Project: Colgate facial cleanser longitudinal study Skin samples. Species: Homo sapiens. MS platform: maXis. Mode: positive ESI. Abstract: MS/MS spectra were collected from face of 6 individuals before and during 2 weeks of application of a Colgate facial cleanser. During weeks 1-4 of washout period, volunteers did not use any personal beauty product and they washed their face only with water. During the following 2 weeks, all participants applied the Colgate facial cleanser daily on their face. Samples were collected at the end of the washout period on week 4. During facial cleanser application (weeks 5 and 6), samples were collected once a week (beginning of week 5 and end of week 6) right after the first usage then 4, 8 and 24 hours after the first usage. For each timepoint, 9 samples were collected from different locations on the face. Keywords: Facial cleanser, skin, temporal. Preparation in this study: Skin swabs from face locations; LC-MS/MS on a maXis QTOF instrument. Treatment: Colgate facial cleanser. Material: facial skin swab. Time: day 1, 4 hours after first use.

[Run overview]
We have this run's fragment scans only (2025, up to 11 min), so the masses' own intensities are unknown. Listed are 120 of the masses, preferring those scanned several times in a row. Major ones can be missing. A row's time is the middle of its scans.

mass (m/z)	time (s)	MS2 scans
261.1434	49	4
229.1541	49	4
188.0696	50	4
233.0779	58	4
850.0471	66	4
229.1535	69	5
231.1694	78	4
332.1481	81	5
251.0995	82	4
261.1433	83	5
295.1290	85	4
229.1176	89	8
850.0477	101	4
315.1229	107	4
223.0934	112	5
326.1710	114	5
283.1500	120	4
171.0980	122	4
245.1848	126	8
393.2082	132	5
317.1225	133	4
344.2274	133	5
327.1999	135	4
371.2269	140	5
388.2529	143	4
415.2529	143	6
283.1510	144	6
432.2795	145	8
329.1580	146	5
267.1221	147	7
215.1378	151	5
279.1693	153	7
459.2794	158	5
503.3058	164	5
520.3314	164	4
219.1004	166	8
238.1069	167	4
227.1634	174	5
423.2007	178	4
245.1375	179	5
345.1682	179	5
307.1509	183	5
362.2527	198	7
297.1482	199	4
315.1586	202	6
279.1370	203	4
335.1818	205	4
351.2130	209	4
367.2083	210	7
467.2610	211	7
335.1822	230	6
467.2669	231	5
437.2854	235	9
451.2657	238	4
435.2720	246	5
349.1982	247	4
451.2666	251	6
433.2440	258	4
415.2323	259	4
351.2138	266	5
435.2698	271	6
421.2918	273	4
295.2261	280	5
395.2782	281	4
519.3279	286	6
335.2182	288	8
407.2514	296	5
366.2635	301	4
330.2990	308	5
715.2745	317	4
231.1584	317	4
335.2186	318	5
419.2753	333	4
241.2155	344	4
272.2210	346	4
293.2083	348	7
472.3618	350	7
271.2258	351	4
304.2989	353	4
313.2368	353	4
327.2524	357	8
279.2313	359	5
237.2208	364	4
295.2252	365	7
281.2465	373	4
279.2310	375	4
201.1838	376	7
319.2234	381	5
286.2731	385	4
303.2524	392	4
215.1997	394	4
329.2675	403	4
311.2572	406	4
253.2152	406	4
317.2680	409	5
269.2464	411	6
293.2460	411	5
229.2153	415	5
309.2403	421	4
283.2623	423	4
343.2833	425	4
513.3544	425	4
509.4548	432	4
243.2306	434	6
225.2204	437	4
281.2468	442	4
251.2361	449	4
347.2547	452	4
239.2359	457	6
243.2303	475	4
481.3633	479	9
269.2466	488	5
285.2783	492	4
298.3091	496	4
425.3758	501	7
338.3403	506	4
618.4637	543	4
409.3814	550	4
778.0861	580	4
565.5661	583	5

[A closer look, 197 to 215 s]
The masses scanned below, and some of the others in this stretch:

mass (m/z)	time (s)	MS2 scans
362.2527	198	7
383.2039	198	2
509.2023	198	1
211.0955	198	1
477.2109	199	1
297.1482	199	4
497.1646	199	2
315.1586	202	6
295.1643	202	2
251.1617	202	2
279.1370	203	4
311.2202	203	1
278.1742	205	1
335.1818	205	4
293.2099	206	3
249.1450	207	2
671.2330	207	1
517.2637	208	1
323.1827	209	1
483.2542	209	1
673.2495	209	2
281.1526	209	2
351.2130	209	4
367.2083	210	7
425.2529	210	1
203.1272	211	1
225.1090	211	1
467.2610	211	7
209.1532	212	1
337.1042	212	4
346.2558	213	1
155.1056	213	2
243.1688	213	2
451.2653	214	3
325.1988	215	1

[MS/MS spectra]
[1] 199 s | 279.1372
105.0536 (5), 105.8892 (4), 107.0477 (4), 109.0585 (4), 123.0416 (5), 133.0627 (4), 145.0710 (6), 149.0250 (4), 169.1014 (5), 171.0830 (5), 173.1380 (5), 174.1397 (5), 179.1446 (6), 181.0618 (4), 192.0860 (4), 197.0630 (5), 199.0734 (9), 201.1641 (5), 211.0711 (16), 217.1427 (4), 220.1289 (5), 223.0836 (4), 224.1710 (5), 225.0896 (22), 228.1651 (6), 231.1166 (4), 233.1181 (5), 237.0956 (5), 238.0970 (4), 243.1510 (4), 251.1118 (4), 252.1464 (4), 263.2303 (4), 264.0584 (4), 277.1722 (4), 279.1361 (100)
Best ion formula, uncertain: C19H19O2+.

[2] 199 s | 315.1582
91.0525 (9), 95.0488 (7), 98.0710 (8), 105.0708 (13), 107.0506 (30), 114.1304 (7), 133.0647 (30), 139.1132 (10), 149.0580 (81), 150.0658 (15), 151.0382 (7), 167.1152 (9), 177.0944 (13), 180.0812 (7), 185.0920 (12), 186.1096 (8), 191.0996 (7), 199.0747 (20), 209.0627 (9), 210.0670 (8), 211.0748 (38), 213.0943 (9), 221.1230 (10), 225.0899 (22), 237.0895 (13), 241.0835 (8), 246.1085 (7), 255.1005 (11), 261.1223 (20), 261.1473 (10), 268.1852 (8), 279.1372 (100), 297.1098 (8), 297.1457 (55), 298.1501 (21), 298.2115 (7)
Likely formula C19H22O4 ([M+H]+, ion C19H23O4+).
Candidates for C19H22O4 [M+H]+, with the chance of each: 42% Oc1ccc2cc1Oc1ccc(cc1)CCC(O)CC(O)CC2; 8% Oc1ccc2cc1Oc1ccc(cc1)C(O)CC(O)CCCC2; 6% Oc1ccc2cc1-c1cc(ccc1O)CCC(O)CC(O)CC2; 5% Oc1ccc2cc1Oc1ccc(cc1)C(O)CCCC(O)CC2; 39% not listed

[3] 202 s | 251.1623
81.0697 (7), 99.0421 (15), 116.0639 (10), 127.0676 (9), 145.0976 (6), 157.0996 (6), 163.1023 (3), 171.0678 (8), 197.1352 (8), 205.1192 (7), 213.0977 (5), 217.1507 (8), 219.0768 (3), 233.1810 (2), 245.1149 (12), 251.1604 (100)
Precursor loses C2H6O to 205.1192. Low-mass fragments fit 81.0697 C6H9+.

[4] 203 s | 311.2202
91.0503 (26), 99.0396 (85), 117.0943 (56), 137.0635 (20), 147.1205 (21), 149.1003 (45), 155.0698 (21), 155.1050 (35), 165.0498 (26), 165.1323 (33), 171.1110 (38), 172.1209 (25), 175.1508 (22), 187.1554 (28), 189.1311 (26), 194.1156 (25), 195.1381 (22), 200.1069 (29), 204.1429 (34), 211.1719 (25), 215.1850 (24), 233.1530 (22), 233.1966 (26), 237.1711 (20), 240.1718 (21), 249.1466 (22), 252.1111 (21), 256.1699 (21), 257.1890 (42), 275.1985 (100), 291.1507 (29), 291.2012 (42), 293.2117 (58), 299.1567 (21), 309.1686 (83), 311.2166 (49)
Likely formula C18H30O4 ([M+H]+, ion C18H31O4+). Some main peaks are unassigned, so the spectrum may be mixed.

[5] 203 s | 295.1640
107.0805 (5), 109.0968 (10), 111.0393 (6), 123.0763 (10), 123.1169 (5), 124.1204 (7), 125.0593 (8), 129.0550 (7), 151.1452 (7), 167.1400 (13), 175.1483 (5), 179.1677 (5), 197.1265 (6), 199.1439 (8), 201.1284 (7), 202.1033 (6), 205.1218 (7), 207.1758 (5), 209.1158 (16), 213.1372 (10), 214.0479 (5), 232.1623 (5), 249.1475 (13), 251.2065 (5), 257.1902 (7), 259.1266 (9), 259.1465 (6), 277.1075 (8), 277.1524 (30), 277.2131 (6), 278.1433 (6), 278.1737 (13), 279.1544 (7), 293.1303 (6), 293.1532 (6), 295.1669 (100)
Best ion formula, uncertain: C15H23N2O4+. This scan alone may not settle the call.

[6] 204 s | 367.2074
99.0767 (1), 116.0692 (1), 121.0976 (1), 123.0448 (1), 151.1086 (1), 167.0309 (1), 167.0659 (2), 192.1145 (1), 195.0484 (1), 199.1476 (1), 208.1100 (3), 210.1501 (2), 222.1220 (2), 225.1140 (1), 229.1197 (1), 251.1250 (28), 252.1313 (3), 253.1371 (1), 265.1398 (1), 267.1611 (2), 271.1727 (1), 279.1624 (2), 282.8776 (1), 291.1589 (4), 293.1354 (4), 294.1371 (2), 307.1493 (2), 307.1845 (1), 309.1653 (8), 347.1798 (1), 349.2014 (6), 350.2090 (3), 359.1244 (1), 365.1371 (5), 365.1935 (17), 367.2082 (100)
Best ion formula, uncertain: C18H32NaO6+. This scan alone may not settle the call.

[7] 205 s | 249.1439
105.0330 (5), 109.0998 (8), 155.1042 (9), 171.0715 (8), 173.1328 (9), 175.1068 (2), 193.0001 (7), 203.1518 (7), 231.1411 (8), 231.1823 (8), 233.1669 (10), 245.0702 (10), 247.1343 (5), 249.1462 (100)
Best ion formula, uncertain: C13H22NaO3+. This scan alone may not settle the call.

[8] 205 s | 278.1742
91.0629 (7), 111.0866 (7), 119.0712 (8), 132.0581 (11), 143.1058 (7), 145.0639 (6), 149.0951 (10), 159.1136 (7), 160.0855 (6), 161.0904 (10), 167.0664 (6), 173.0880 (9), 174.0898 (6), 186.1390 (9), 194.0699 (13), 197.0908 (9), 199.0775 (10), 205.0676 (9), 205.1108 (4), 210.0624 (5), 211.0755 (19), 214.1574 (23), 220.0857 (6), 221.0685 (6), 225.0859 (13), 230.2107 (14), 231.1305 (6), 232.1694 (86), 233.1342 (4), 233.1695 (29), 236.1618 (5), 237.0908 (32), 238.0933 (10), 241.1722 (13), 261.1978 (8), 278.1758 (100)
Likely formula C16H23NO3 ([M+H]+, ion C16H24NO3+).

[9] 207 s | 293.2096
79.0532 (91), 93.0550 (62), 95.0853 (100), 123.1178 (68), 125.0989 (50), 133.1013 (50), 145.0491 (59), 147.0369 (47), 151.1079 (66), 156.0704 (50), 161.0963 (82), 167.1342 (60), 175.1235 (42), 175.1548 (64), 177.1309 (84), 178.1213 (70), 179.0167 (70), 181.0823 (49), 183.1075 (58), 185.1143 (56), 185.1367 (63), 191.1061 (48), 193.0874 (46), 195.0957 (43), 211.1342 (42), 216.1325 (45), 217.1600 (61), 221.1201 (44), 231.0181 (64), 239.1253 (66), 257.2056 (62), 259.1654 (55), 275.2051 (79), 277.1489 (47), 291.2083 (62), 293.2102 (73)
Best ion formula, uncertain: C18H29O3+. Some main peaks are unassigned, so the spectrum may be mixed.

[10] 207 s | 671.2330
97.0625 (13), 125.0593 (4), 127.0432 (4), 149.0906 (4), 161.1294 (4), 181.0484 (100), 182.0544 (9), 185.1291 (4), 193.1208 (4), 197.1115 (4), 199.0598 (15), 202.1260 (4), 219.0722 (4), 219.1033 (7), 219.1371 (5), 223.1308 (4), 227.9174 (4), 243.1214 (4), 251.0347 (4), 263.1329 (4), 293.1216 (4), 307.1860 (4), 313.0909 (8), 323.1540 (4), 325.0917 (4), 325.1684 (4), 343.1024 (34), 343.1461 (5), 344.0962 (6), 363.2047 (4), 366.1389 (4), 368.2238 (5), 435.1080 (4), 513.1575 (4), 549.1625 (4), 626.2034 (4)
Best ion formula, uncertain: C34H39O14+.

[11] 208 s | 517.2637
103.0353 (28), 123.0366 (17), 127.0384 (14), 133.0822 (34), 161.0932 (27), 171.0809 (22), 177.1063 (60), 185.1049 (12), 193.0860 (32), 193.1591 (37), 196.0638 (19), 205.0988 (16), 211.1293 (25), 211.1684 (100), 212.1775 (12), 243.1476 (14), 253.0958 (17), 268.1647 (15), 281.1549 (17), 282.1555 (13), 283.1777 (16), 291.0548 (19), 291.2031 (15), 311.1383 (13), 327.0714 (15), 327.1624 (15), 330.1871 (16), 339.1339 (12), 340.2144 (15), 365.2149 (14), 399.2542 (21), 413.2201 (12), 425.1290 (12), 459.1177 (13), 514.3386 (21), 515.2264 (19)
Best ion formula, uncertain: C25H41O11+. This scan alone may not settle the call. Some main peaks are unassigned, so the spectrum may be mixed.

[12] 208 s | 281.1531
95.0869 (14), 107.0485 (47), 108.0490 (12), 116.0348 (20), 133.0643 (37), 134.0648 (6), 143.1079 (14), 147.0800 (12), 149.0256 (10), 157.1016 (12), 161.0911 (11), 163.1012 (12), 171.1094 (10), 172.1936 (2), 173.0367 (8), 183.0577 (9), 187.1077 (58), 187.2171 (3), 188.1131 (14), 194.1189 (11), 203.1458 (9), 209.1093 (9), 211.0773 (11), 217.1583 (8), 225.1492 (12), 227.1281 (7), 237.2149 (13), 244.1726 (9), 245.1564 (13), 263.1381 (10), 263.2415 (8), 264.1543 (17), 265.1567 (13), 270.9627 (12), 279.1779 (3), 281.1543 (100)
Likely formula C19H20O2 ([M+H]+, ion C19H21O2+).

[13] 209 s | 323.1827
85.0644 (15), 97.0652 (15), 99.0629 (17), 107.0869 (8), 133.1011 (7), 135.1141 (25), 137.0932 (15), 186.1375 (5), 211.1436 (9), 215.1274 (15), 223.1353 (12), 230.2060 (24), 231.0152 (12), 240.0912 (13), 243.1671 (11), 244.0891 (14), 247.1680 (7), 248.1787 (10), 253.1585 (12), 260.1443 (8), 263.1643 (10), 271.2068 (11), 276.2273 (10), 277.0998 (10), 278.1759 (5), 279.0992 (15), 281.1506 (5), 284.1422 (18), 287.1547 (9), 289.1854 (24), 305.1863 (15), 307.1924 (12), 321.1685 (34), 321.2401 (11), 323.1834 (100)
Best ion formula, uncertain: C16H28NaO5+. This ion alone may not settle the call.

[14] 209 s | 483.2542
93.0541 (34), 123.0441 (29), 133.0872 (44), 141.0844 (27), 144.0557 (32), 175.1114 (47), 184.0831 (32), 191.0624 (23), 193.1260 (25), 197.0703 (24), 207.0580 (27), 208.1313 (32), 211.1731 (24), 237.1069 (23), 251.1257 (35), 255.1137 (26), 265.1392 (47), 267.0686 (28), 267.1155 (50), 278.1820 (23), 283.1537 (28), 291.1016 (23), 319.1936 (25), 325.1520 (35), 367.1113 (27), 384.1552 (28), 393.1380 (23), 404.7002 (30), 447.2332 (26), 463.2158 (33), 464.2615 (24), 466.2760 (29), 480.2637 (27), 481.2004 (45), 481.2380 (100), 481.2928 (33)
Precursor loses 2 H2O to 447.2332. Low-mass fragments fit 93.0541 C3H9O3+.

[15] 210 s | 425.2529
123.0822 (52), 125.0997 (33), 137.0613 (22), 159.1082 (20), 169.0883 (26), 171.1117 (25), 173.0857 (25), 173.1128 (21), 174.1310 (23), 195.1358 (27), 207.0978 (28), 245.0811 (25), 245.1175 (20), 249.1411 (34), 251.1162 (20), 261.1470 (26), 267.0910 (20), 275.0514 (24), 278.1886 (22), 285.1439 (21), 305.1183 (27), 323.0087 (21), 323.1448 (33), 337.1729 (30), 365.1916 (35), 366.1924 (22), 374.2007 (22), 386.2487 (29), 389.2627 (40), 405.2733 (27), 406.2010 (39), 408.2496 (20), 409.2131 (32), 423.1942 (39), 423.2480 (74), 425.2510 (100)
Best ion formula, uncertain: C23H37O7+. Some main peaks are unassigned, so the spectrum may be mixed.

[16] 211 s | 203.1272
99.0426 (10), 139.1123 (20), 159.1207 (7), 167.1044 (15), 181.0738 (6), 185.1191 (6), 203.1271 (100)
Likely formula C10H18O4 ([M+H]+, ion C10H19O4+).

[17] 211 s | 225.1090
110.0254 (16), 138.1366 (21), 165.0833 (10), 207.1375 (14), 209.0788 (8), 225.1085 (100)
Comes out with scan 16, and together they fit one molecule, C10H18O4, as [M+H]+ there and [M+Na]+ here. The ion is then C10H18NaO4+.

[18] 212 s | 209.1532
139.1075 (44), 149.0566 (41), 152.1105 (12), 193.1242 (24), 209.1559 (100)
Best ion formula, uncertain: C13H21O2+.

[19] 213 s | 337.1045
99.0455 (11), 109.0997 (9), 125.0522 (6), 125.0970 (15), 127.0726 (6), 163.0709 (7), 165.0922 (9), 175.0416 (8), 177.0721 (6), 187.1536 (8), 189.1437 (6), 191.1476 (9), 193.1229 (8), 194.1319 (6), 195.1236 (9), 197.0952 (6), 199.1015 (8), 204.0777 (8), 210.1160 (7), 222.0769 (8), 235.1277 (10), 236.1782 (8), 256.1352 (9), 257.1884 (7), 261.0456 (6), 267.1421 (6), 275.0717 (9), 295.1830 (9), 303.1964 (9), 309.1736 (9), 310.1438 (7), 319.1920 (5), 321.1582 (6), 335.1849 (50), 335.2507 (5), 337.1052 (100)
The ion is C18H18NaO5+. This ion alone may not settle the call.

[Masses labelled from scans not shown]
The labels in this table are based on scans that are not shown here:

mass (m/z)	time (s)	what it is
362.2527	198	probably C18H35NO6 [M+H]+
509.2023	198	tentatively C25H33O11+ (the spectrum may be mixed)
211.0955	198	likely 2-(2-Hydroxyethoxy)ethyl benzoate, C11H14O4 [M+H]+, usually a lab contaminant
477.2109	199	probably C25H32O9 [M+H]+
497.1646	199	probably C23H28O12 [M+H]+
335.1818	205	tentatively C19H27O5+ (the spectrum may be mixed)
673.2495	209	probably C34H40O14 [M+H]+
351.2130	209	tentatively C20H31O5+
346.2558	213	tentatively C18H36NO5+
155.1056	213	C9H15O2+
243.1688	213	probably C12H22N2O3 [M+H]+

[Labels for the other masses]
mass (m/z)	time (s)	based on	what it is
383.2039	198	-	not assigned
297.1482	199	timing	probably [M+H-H2O]+ of the molecule that gives 315.1586 (C19H22O4)
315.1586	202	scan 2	probably C19H22O4 [M+H]+
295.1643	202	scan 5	tentatively C15H23N2O4+
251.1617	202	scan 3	not assigned
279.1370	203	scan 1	tentatively C19H19O2+
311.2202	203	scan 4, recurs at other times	probably C18H30O4 [M+H]+ (the spectrum may be mixed) (perhaps background, or a peak's tail)
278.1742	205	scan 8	probably C16H23NO3 [M+H]+
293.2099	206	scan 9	tentatively C18H29O3+ (the spectrum may be mixed)
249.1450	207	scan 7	tentatively C13H22NaO3+
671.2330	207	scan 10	tentatively C34H39O14+
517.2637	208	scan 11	tentatively C25H41O11+ (the spectrum may be mixed)
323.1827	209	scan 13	tentatively C16H28NaO5+
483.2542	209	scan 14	not assigned
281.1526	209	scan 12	probably C19H20O2 [M+H]+
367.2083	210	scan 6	tentatively C18H32NaO6+
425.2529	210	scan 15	tentatively C23H37O7+ (the spectrum may be mixed)
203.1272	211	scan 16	probably C10H18O4 [M+H]+
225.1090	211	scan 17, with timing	probably [M+Na]+ of the molecule that gives 203.1272 (C10H18O4)
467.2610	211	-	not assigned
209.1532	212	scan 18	tentatively C13H21O2+
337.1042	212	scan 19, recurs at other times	probably C18H18NaO5+ (perhaps background, or a peak's tail)
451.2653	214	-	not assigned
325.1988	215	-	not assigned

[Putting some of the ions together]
- At 202 s, 2 masses probably come from one molecule, C19H22O4: 315.1586 [M+H]+ and 297.1482 [M+H-H2O]+.
- At 211 s, 2 masses probably come from one molecule, C10H18O4: 203.1272 [M+H]+ and 225.1090 [M+Na]+.